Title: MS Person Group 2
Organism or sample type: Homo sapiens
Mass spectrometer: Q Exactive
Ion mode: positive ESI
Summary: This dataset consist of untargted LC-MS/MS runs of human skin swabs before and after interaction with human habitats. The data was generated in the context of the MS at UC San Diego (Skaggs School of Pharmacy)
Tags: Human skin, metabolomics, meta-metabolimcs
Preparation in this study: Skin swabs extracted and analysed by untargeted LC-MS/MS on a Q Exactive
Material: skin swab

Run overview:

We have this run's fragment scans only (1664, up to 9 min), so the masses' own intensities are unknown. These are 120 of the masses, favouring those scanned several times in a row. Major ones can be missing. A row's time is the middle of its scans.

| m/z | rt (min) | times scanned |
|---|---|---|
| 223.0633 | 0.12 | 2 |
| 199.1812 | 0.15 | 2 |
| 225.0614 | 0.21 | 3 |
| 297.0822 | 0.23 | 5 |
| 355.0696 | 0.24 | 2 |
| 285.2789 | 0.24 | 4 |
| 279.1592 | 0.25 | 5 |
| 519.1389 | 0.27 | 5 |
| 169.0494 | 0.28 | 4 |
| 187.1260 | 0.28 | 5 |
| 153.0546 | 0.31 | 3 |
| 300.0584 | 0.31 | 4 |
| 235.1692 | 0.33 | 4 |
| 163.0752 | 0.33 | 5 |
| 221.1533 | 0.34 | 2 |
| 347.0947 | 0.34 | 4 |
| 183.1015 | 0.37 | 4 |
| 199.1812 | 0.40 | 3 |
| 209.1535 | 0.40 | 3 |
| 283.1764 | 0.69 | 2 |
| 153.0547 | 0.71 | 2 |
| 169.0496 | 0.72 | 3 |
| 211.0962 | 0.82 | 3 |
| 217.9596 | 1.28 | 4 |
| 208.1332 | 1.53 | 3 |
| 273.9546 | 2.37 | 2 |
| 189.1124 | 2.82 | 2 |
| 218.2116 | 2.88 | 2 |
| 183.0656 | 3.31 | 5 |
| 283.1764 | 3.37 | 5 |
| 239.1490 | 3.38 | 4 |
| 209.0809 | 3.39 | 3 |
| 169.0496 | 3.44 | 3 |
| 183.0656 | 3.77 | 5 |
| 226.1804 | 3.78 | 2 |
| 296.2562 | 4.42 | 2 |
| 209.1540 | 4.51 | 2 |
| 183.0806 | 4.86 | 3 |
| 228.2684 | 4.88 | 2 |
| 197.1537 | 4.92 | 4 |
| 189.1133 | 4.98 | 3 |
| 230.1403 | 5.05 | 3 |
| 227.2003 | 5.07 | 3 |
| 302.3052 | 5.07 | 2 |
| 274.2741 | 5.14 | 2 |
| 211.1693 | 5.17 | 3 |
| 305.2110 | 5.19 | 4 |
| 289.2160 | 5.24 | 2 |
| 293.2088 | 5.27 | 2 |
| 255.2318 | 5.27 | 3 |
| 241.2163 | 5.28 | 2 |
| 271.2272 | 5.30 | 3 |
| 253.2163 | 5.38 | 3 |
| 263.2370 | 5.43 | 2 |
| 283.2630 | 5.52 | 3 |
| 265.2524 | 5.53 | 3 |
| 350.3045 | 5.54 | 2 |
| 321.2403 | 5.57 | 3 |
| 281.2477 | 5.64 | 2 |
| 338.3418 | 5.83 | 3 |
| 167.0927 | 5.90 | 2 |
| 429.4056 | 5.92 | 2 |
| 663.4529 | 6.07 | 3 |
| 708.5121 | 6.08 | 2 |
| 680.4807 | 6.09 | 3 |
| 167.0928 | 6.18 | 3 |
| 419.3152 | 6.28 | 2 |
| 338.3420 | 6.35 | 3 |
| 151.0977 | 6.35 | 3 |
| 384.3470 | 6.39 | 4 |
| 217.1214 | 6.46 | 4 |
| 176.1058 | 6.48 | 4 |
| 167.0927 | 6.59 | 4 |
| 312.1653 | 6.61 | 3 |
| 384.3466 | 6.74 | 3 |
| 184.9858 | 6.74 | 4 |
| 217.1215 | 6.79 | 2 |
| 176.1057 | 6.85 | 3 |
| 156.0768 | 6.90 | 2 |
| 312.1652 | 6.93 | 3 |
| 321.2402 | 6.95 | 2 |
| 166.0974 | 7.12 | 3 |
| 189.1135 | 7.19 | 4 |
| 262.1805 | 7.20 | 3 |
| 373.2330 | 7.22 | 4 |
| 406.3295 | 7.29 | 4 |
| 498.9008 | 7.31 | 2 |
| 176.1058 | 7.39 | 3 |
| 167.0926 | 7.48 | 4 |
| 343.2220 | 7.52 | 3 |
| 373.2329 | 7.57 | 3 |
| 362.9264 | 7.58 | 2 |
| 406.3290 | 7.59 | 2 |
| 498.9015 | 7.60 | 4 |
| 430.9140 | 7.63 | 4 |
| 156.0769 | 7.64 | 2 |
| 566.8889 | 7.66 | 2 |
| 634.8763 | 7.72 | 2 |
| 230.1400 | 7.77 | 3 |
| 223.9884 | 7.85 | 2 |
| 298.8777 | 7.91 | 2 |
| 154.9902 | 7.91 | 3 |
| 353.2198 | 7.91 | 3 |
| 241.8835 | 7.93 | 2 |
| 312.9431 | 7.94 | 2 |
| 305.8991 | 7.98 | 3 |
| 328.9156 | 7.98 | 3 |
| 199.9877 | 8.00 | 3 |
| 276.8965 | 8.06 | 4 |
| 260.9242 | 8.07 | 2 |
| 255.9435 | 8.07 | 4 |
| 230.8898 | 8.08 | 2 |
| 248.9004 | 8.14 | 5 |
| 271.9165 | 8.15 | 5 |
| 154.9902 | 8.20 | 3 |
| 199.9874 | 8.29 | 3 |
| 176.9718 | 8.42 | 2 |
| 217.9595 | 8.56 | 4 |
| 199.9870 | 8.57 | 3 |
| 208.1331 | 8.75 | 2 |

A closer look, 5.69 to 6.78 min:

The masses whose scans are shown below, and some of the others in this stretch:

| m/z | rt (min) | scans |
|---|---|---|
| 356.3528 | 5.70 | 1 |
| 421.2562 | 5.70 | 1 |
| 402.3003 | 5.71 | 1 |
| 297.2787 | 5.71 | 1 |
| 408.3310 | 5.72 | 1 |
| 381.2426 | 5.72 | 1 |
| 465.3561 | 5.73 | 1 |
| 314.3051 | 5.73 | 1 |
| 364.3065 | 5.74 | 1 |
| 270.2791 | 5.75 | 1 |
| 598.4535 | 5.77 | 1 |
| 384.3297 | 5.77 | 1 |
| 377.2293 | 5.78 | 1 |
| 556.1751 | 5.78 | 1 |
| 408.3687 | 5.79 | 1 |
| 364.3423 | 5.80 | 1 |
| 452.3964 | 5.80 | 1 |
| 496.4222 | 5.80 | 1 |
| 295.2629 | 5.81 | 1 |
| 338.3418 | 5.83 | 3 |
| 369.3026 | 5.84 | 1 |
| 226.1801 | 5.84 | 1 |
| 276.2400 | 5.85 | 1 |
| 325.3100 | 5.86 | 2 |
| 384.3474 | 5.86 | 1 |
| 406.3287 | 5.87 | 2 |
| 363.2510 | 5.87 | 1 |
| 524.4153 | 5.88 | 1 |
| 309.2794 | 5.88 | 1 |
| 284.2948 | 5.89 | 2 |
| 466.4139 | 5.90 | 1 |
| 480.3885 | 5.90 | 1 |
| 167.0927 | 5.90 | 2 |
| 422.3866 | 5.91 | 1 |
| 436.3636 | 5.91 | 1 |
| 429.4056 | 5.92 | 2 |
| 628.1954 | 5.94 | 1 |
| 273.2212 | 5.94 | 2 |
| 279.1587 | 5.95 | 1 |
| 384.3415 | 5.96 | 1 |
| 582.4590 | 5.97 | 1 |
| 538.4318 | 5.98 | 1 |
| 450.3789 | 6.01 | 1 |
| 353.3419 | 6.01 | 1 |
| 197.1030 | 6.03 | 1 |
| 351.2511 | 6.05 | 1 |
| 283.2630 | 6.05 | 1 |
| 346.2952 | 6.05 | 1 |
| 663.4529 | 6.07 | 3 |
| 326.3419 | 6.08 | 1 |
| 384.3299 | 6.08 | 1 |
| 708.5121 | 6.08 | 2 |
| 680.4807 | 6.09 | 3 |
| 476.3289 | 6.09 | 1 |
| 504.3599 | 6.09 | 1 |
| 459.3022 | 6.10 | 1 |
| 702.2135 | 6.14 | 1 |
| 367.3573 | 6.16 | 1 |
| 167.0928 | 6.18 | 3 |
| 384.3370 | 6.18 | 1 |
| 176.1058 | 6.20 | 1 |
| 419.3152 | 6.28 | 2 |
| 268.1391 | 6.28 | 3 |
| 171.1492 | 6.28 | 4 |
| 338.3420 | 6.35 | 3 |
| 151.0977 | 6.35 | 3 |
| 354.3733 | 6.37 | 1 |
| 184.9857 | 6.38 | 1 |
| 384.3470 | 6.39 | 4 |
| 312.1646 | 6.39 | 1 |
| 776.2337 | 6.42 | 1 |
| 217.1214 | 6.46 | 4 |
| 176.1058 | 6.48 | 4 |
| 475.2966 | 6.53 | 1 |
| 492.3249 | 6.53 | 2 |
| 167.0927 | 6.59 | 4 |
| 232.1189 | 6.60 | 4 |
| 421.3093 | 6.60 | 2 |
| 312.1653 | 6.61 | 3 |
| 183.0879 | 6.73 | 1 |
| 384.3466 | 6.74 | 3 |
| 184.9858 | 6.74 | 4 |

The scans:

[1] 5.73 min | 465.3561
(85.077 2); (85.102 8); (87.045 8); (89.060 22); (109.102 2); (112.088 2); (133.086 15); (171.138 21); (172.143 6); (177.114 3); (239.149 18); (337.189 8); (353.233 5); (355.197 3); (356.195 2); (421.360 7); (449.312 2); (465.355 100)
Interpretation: Low-mass fragments fit 109.102 C8H13+, 89.060 C4H9O2+, 85.102 C6H13+, 85.077 C4H9N2+. Commonly read as 89.060 (polyethylene glycol unit), though other structures fit.

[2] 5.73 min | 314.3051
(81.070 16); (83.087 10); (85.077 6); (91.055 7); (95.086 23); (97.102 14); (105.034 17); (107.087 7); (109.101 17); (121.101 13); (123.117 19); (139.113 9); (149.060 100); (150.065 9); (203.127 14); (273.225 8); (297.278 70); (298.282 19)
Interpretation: Composition C19H40NO2+; not identified further. Estimated probability 1.00.
Fragment ions: 81.070 = C6H9+; 83.087 = C6H11+; 91.055 = C7H7+; 95.086 = C7H11+; 97.102 = C7H13+; 107.087 = C8H11+; 109.101 = C8H13+; 121.101 = C9H13+; 123.117 = C9H15+; 139.113 = C9H15O+; 297.278 = C19H37O2+

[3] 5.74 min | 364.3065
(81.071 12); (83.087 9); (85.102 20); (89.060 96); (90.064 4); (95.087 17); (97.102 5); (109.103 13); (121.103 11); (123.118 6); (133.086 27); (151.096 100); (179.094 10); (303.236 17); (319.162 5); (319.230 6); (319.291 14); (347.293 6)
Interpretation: Best ion formula, uncertain: C19H42NO5+. This ion alone may not settle the call. Estimated probability 0.83.
Fragment ions: 83.087 = C6H11+; 85.102 = C6H13+; 97.102 = C7H13+; 121.103 = C9H13+; 123.118 = C9H15+; 151.096 = C6H15O4+

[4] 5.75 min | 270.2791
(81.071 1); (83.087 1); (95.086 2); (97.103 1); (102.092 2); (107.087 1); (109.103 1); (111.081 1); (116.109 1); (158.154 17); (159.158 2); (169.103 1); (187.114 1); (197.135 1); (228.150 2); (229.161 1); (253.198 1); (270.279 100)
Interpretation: Ion C17H36NO+, likely [M+H]+ of C17H35NO; structure open. Estimated probability 0.89.
Fragment ions: 81.071 = C6H9+; 95.086 = C7H11+; 102.092 = C5H12NO+; 111.081 = C7H11O+; 158.154 = C9H20NO+; 270.279 = precursor
Chance of each structure for C17H35NO [M+H]+: N-octylnonanamide, CCCCCCCCNC(=O)CCCCCCCC (0.27); 7-methyl-N-octyloctanamide, CCCCCCCCNC(=O)CCCCCC(C)C (0.04); something else (0.69)

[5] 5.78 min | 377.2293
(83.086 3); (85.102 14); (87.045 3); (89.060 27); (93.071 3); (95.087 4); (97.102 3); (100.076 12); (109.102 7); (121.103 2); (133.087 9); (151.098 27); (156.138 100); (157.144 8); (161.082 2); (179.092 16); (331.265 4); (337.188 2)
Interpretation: Low-mass fragments fit 109.102 C8H13+, 89.060 C4H9O2+. Commonly read as 89.060 (polyethylene glycol unit), though other structures fit.

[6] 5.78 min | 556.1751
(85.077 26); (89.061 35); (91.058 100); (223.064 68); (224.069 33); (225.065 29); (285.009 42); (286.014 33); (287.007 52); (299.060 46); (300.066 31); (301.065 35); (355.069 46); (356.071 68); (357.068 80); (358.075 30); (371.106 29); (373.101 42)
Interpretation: Not annotated.

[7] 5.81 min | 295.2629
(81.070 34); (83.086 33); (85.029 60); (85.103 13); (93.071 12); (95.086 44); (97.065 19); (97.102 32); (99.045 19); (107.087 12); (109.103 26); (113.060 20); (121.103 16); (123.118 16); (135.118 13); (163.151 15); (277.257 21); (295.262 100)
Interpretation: Candidate ion formulas, none certain: C19H35O2+, score 0.32. Low-mass fragments fit 113.060 C6H9O2+, 97.102 C7H13+, 97.065 C6H9O+, 95.086 C7H11+, 85.029 C4H5O2+, 83.086 C6H11+, 81.070 C6H9+.

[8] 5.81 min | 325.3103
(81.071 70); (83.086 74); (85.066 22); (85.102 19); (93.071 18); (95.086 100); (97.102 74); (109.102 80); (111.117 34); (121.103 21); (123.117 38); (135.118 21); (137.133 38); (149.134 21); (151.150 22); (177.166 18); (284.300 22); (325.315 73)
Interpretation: Ion C21H41O2+, likely [M+H]+ of C21H40O2; structure open. Estimated probability 0.75.
Fragment ions: 81.071 = C6H9+; 83.086 = C6H11+; 95.086 = C7H11+; 97.102 = C7H13+; 109.102 = C8H13+; 111.117 = C8H15+; 123.117 = C9H15+; 137.133 = C10H17+; 325.315 = precursor

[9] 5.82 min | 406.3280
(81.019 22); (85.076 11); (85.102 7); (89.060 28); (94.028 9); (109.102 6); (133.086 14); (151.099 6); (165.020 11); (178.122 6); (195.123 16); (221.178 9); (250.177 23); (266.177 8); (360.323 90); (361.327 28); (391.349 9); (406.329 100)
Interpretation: Ion C23H45NNaO3+, likely [M+Na]+ of C23H45NO3; structure open. This ion alone may not settle the call. Estimated probability 0.83.
Fragment ions: 85.102 = C6H13+; 109.102 = C8H13+; 221.178 = C14H23NO+•; 250.177 = C13H25NNaO2+; 360.323 = C22H43NNaO+; 406.329 = precursor

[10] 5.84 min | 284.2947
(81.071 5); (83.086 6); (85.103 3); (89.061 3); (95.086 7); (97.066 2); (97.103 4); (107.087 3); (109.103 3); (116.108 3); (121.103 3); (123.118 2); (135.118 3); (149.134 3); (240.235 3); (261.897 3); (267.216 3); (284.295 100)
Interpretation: Composition C18H38NO+; not identified further.

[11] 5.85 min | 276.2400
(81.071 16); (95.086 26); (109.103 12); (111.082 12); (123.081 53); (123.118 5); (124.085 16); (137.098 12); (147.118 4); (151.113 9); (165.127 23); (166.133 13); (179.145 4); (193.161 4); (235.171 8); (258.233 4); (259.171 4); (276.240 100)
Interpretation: Low-mass fragments fit 123.118 C9H15+, 95.086 C7H11+, 81.071 C6H9+.

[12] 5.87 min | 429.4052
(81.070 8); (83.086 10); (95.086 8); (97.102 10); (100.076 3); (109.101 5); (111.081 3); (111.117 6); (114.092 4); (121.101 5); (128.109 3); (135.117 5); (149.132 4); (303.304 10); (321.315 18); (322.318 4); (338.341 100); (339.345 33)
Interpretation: Precursor loses C3H9NO2 to 338.341. Low-mass fragments fit 121.101 C9H13+, 111.117 C8H15+, 109.101 C8H13+, 97.102 C7H13+, 95.086 C7H11+, 83.086 C6H11+, 81.070 C6H9+.

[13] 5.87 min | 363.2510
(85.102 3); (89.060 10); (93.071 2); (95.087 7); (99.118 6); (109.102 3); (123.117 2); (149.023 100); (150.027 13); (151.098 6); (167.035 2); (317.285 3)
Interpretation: Ion C22H35O4+, likely [M+H]+ of C22H34O4; structure open. Estimated probability 0.94. Likely class: Benzene and substituted derivatives.
Fragment ions: 149.023 = C8H5O3+
Chance of each structure for C22H34O4 [M+H]+: Diisoheptyl phthalate, CC(C)CCCCOC(=O)c1ccccc1C(=O)OCCCCC(C)C (0.08); Diheptyl phthalate, CCCCCCCOC(=O)c1ccccc1C(=O)OCCCCCCC (0.05); something else (0.87)

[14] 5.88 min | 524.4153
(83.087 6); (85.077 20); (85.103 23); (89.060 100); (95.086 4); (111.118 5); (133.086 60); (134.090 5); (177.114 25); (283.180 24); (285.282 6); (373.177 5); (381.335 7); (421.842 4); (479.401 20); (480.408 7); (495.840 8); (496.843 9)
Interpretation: Candidate ion formulas, none certain: C27H58NO8+, score 0.22. Low-mass fragments fit 89.060 C4H9O2+. Commonly read as 89.060 (polyethylene glycol unit), though other structures fit.

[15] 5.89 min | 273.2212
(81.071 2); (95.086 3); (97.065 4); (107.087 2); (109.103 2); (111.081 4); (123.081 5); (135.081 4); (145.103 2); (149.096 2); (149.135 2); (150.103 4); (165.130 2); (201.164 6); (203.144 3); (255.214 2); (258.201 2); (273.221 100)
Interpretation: Best ion formula, uncertain: C19H29O+. This scan alone may not settle the call. Estimated probability 0.75.
Fragment ions: 81.071 = C6H9+; 95.086 = C7H11+; 97.065 = C6H9O+; 109.103 = C8H13+; 111.081 = C7H11O+; 123.081 = C8H11O+; 135.081 = C9H11O+; 149.096 = C10H13O+; 201.164 = C15H21+; 203.144 = C14H19O+; 273.221 = precursor

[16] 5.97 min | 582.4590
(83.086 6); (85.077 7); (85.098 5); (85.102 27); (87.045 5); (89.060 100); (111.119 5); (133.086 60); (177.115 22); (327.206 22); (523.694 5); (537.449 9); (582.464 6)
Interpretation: Best ion formula, uncertain: C30H64NO9+. This scan alone may not settle the call. Estimated probability 0.84.
Fragment ions: 83.086 = C6H11+; 87.045 = C4H7O2+; 89.060 = C4H9O2+; 133.086 = C6H13O3+; 177.115 = C11H15NO+•; 582.464 = precursor

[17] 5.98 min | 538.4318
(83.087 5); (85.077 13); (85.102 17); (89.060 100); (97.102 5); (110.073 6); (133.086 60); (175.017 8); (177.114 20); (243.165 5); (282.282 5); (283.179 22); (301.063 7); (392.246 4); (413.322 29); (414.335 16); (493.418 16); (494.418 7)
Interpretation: Best ion formula, uncertain: C28H60NO8+. Estimated probability 0.71.
Fragment ions: 83.087 = C6H11+; 85.102 = C6H13+; 97.102 = C7H13+; 283.179 = C15H25NO4+•

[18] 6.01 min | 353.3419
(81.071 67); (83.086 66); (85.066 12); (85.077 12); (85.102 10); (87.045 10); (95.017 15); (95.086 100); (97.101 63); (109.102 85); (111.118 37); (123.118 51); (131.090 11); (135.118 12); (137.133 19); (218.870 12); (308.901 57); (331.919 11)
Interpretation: Candidate ion formulas, none certain: C23H45O2+, score 0.71. Top candidate: [M+H]+ of C23H44O2. Under C23H45O2+: assigned ions: 137.133 C10H17+, 135.118 C10H15+, 109.102 C8H13+, 97.101 C7H13+, 95.086 C7H11+, 87.045 C4H7O2+, 85.102 C6H13+, 85.066 C5H9O+, 83.086 C6H11+, 81.071 C6H9+.

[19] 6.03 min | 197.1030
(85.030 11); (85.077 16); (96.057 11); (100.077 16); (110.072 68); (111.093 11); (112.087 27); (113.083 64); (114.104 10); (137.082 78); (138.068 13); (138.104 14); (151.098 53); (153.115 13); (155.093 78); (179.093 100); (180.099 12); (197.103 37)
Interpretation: Ion C8H13N4O2+, likely [M+H]+ of C8H12N4O2; structure open. Estimated probability 0.87.
Fragment ions: 85.030 = C4H5O2+; 100.077 = C5H10NO+; 110.072 = C5H8N3+; 112.087 = C5H10N3+; 113.083 = C4H9N4+; 114.104 = C5H12N3+; 137.082 = C6H9N4+; 151.098 = C7H11N4+; 155.093 = C6H11N4O+; 179.093 = C8H11N4O+; 197.103 = precursor

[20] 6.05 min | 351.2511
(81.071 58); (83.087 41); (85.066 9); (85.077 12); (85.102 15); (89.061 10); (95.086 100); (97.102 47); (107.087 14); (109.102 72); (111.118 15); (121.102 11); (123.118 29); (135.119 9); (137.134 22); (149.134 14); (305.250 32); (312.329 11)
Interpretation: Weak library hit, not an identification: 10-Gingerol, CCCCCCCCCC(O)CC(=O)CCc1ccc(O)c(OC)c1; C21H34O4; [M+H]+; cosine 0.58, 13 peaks. Candidate ion formulas, none certain: C21H35O4+, score 0.28. Low-mass fragments fit 137.134 C10H17+, 121.102 C9H13+, 109.102 C8H13+, 97.102 C7H13+, 95.086 C7H11+, 85.102 C6H13+, 85.077 C4H9N2+, 85.066 C5H9O+, 81.071 C6H9+.

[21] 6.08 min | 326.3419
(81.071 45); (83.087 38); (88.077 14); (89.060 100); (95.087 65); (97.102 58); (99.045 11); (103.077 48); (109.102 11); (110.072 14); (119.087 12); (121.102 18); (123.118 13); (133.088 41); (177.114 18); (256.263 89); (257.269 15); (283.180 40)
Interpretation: Low-mass fragments fit 123.118 C9H15+, 121.102 C9H13+, 119.087 C9H11+, 109.102 C8H13+, 89.060 C4H9O2+. Commonly read as 89.060 (polyethylene glycol unit), though other structures fit.

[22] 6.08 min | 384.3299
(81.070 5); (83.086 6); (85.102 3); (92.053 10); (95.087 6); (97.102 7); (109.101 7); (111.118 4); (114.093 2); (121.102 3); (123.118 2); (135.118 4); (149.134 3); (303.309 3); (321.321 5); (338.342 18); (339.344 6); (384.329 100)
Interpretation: Candidate ion formulas, none certain: C23H46NOS+, score 0.26. Low-mass fragments fit 123.118 C9H15+, 121.102 C9H13+, 114.093 C6H12NO+, 109.101 C8H13+, 97.102 C7H13+, 85.102 C6H13+, 83.086 C6H11+, 81.070 C6H9+.

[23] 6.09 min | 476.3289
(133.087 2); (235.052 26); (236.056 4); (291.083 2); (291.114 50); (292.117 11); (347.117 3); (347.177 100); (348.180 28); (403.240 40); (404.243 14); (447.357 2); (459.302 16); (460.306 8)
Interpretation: Tentatively bis(2,4-ditert-butylphenyl) hydrogen phosphite, CC(C)(C)c1ccc(OP(O)Oc2ccc(C(C)(C)C)cc2C(C)(C)C)c(C(C)(C)C)c1 (C28H43O3P, [M+NH4]+). Estimated probability 0.59. Likely class: Benzene and substituted derivatives.
Fragment ions: 235.052 = C12H12O3P+; 291.114 = C16H20O3P+; 347.177 = C20H28O3P+; 403.240 = C24H36O3P+; 459.302 = C28H44O3P+
Chance of each structure for C28H43O3P [M+NH4]+: bis(2,4-ditert-butylphenyl) hydrogen phosphite, CC(C)(C)c1ccc(OP(O)Oc2ccc(C(C)(C)C)cc2C(C)(C)C)c(C(C)(C)C)c1 (0.59); something else (0.41)

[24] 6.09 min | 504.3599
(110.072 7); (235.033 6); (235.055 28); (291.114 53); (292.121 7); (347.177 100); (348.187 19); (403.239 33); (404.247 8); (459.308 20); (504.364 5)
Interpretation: Candidate ion formulas, none certain: C30H51NO3P+, score 0.12.

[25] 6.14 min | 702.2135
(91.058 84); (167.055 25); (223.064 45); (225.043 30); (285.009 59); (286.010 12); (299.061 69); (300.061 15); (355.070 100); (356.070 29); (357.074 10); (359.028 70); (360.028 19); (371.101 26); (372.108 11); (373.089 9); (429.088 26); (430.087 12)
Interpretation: Reads as siloxane background ion. Estimated probability 0.95.

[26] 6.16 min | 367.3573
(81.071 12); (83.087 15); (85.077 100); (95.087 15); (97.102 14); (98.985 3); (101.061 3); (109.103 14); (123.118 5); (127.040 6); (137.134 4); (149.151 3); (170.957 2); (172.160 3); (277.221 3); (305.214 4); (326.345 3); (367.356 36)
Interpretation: Low-mass fragments fit 127.040 C6H7O3+, 123.118 C9H15+, 97.102 C7H13+, 85.077 C4H9N2+.

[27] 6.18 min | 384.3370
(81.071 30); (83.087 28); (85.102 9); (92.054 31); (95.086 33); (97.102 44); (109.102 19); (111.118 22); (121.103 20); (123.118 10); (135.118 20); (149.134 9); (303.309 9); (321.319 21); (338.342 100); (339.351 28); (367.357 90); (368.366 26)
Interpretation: Low-mass fragments fit 149.134 C11H17+, 135.118 C10H15+, 123.118 C9H15+, 111.118 C8H15+, 97.102 C7H13+, 95.086 C7H11+, 85.102 C6H13+.

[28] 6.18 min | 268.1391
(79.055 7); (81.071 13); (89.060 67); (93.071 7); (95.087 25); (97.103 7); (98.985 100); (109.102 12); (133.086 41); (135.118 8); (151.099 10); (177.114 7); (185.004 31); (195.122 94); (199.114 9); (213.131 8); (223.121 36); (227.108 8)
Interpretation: Best ion formula, uncertain: C10H22NO7+. The call may need more than this one scan. Estimated probability 0.75.
Fragment ions: 79.055 = C6H7+; 81.071 = C6H9+; 89.060 = C4H9O2+; 109.102 = C8H13+; 133.086 = C6H13O3+; 151.099 = C9H13NO+•; 195.122 = C8H19O5+

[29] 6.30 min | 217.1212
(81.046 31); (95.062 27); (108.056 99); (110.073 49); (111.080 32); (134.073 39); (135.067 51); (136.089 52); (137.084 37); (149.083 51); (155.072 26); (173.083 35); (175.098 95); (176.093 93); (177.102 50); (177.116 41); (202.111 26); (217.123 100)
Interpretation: Unknown.

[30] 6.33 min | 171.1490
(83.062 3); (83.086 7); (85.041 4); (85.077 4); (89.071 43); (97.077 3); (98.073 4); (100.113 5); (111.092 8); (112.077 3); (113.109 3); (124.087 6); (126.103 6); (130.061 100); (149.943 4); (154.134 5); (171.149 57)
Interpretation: Best ion formula, uncertain: C9H19N2O+. The call may need more than this one scan.

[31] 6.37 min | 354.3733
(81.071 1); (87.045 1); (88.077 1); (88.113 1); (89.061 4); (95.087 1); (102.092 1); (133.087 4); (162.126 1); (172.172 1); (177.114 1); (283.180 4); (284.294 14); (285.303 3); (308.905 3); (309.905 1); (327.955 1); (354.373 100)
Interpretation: Ion C23H48NO+, likely [M+H]+ of C23H47NO; structure open. Estimated probability 0.98. Likely class: Fatty Acyls.
Fragment ions: 81.071 = C6H9+; 88.077 = C4H10NO+; 95.087 = C7H11+; 102.092 = C5H12NO+; 284.294 = C18H38NO+; 354.373 = precursor
Chance of each structure for C23H47NO [M+H]+: N-(3-methylbutyl)octadecanamide, CCCCCCCCCCCCCCCCCC(=O)NCCC(C)C (0.07); amylamine-C18:0, CCCCCCCCCCCCCCCCCC(=O)NCCCCC (0.05); CCCCCCCCCCCCCCCCCC(=O)NCC(C)CC (in silico) (0.04); something else (0.84)

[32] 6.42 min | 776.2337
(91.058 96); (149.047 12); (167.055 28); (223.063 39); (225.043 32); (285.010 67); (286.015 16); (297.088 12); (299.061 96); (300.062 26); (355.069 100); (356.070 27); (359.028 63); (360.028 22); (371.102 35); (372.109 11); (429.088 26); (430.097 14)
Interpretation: Reads as siloxane background ion. Estimated probability 0.95.

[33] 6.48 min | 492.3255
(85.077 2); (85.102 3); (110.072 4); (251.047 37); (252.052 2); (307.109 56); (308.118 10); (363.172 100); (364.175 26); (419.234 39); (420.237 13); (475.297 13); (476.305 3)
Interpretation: Tentatively bis(2,4-ditert-butylphenyl) hydrogen phosphate, CC(C)(C)c1ccc(OP(=O)(O)Oc2ccc(C(C)(C)C)cc2C(C)(C)C)c(C(C)(C)C)c1 (C28H43O4P, [M+NH4]+). Estimated probability 0.64. Likely class: Organic phosphoric acids and derivatives.
Fragment ions: 251.047 = C12H12O4P+; 307.109 = C16H20O4P+; 308.118 = C16H21O4P+•; 363.172 = C20H28O4P+; 419.234 = C24H36O4P+; 475.297 = C28H44O4P+
Chance of each structure for C28H43O4P [M+NH4]+: bis(2,4-ditert-butylphenyl) hydrogen phosphate, CC(C)(C)c1ccc(OP(=O)(O)Oc2ccc(C(C)(C)C)cc2C(C)(C)C)c(C(C)(C)C)c1 (0.64); bis(2,6-ditert-butylphenyl) hydrogen phosphate, CC(C)(C)c1cccc(C(C)(C)C)c1OP(=O)(O)Oc1c(C(C)(C)C)cccc1C(C)(C)C (0.04); bis(3,5-ditert-butylphenyl) hydrogen phosphate, CC(C)(C)c1cc(OP(=O)(O)Oc2cc(C(C)(C)C)cc(C(C)(C)C)c2)cc(C(C)(C)C)c1 (0.03); something else (0.29)

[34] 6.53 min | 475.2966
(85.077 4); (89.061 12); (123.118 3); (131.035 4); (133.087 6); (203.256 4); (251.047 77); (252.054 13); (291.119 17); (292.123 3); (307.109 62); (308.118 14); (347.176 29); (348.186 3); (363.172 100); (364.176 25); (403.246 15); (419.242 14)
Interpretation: Appears at about the same time as scan 33, and together they fit one molecule, C28H43O4P, as [M+NH4]+ there and [M+H]+ here. The ion is then C28H44O4P+.
Fragment ions: 251.047 = C12H12O4P+; 252.054 = C12H13O4P+•; 307.109 = C16H20O4P+; 308.118 = C16H21O4P+•; 363.172 = C20H28O4P+

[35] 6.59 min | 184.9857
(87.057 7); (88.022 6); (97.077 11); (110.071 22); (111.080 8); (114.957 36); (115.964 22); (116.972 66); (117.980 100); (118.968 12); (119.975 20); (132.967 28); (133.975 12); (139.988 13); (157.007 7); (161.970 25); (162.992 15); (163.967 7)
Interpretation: Reads as inorganic or metal-containing ion. Estimated probability 0.80.

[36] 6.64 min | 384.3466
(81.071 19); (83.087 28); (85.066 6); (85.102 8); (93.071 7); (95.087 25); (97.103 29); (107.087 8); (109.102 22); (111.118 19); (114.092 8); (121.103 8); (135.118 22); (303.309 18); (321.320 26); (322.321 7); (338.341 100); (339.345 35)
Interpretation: Composition C23H46NO3+; not identified further. This scan alone may not settle the call.

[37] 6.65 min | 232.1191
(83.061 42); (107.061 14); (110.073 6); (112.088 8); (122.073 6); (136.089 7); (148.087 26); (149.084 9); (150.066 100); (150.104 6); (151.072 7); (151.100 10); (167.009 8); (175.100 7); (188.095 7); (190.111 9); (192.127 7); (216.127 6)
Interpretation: Best ion formula, uncertain: C11H14N5O+. This ion alone may not settle the call. Estimated probability 0.84.
Fragment ions: 83.061 = C4H7N2+; 107.061 = C6H7N2+; 122.073 = C6H8N3+; 148.087 = C8H10N3+; 150.066 = C7H8N3O+

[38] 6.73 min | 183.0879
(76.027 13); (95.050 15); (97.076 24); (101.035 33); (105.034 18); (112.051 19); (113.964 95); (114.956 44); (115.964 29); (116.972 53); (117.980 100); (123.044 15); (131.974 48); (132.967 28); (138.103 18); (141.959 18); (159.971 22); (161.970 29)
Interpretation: Best ion formula, uncertain: C7H11N4O2+. The call may need more than this one scan. Much of the strong signal is not assigned to this ion.

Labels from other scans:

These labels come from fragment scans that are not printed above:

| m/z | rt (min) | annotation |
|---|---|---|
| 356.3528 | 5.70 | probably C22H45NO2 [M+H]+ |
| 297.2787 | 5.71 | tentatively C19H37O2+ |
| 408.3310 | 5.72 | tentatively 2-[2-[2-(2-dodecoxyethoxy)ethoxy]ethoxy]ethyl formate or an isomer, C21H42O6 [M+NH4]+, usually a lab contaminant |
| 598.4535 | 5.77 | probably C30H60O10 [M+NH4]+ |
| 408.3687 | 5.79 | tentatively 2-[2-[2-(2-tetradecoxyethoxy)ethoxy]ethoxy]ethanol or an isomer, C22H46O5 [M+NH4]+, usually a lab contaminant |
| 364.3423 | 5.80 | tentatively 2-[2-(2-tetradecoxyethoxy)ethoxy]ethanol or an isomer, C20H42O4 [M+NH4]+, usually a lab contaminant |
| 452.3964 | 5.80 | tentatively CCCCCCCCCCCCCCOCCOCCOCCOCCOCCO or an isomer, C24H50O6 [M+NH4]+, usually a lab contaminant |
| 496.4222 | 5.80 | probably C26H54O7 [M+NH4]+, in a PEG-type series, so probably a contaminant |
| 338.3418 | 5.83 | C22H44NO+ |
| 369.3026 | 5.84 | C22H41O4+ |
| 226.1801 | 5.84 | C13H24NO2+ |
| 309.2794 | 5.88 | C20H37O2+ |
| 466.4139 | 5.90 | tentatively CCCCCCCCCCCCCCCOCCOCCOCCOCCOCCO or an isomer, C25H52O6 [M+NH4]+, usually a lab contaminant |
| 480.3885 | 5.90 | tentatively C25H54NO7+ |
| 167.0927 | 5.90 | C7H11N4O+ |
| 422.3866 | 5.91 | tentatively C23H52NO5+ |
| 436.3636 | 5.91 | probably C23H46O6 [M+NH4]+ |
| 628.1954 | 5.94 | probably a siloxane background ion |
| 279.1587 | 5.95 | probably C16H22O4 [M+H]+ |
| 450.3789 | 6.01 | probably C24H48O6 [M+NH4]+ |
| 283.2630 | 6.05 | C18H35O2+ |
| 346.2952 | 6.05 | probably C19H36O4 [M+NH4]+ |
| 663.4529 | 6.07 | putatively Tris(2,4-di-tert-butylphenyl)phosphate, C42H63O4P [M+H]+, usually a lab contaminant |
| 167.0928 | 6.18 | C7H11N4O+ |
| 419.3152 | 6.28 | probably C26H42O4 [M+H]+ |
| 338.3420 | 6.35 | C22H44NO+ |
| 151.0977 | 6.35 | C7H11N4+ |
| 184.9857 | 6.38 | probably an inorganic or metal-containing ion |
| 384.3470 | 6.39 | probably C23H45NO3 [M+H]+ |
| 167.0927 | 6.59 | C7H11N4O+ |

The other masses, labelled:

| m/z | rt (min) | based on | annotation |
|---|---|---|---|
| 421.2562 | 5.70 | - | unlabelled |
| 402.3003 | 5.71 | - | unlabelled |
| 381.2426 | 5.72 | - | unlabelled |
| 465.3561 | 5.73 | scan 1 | unlabelled |
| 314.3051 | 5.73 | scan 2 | C19H40NO2+ |
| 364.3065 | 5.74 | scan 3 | tentatively C19H42NO5+ |
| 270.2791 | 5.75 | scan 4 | probably C17H35NO [M+H]+ |
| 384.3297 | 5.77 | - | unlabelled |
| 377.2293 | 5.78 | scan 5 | unlabelled |
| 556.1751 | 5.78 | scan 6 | unlabelled |
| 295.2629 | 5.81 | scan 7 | unlabelled |
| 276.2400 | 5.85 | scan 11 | unlabelled |
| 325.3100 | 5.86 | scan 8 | probably C21H40O2 [M+H]+ |
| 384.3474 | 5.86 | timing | probably [M+H]+ of the molecule that gives 406.3287 (C23H45NO3) |
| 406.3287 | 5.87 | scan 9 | probably C23H45NO3 [M+Na]+ |
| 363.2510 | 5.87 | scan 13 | probably C22H34O4 [M+H]+ |
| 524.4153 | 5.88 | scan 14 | unlabelled |
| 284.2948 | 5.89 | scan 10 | probably C18H38NO+ |
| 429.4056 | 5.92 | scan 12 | unlabelled |
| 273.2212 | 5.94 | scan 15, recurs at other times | tentatively C19H29O+ (perhaps background, or a peak's tail) |
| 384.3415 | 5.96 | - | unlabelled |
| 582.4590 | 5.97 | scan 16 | tentatively C30H64NO9+ |
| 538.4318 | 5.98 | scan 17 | tentatively C28H60NO8+ |
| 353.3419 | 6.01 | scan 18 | unlabelled |
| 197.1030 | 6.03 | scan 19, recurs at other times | probably C8H12N4O2 [M+H]+ (perhaps background, or a peak's tail) |
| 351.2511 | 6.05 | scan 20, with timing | probably [M+Na]+ of the molecule that gives 346.2952 (C19H36O4) |
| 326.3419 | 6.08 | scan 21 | unlabelled |
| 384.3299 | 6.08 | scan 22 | unlabelled |
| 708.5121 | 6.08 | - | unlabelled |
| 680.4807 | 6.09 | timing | probably [M+NH4]+ of the molecule that gives 663.4529 (putatively Tris(2,4-di-tert-butylphenyl)phosphate), usually a lab contaminant |
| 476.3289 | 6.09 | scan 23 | tentatively bis(2,4-ditert-butylphenyl) hydrogen phosphite, C28H43O3P [M+NH4]+, usually a lab contaminant |
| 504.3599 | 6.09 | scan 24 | unlabelled |
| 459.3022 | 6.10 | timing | probably [M+H]+ of the molecule that gives 476.3289 (C28H43O3P), usually a lab contaminant |
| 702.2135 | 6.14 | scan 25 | probably a siloxane background ion |
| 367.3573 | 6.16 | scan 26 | unlabelled |
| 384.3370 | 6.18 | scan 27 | unlabelled |
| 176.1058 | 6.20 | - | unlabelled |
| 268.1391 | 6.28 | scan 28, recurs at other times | tentatively C10H22NO7+ (perhaps background, or a peak's tail) |
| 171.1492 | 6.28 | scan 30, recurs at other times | tentatively C9H19N2O+ (perhaps background, or a peak's tail) |
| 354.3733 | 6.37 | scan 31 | probably C23H47NO [M+H]+ |
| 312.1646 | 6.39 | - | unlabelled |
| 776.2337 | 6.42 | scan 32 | probably a siloxane background ion |
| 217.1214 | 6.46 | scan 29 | unlabelled |
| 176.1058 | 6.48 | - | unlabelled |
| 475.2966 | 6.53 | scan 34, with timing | probably [M+H]+ of the molecule that gives 492.3249 (C28H43O4P), usually a lab contaminant |
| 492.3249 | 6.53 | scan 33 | tentatively bis(2,4-ditert-butylphenyl) hydrogen phosphate, C28H43O4P [M+NH4]+, usually a lab contaminant |
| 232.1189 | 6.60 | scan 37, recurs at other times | tentatively C11H14N5O+ (perhaps background, or a peak's tail) |
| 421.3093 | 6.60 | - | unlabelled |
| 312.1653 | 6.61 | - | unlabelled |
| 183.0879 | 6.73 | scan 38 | tentatively C7H11N4O2+ (the spectrum may be mixed) |
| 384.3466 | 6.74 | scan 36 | probably C23H46NO3+ |
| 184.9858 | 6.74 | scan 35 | probably an inorganic or metal-containing ion |

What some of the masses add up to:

- At 5.87 min, 2 masses probably come from one molecule, C23H45NO3: 406.3287 [M+Na]+ and 384.3474 [M+H]+.
- At 6.05 min, 2 masses probably come from one molecule, C19H36O4: 346.2952 [M+NH4]+ and 351.2511 [M+Na]+.
- At 6.07 min, 2 masses probably come from one molecule, putatively Tris(2,4-di-tert-butylphenyl)phosphate (C42H63O4P), usually a lab contaminant: 663.4529 [M+H]+ and 680.4807 [M+NH4]+.
- At 6.09 min, 2 masses probably come from one molecule, tentatively bis(2,4-ditert-butylphenyl) hydrogen phosphite (C28H43O3P), usually a lab contaminant: 476.3289 [M+NH4]+ and 459.3022 [M+H]+.
- At 6.53 min, 2 masses probably come from one molecule, tentatively bis(2,4-ditert-butylphenyl) hydrogen phosphate (C28H43O4P), usually a lab contaminant: 492.3249 [M+NH4]+ and 475.2966 [M+H]+.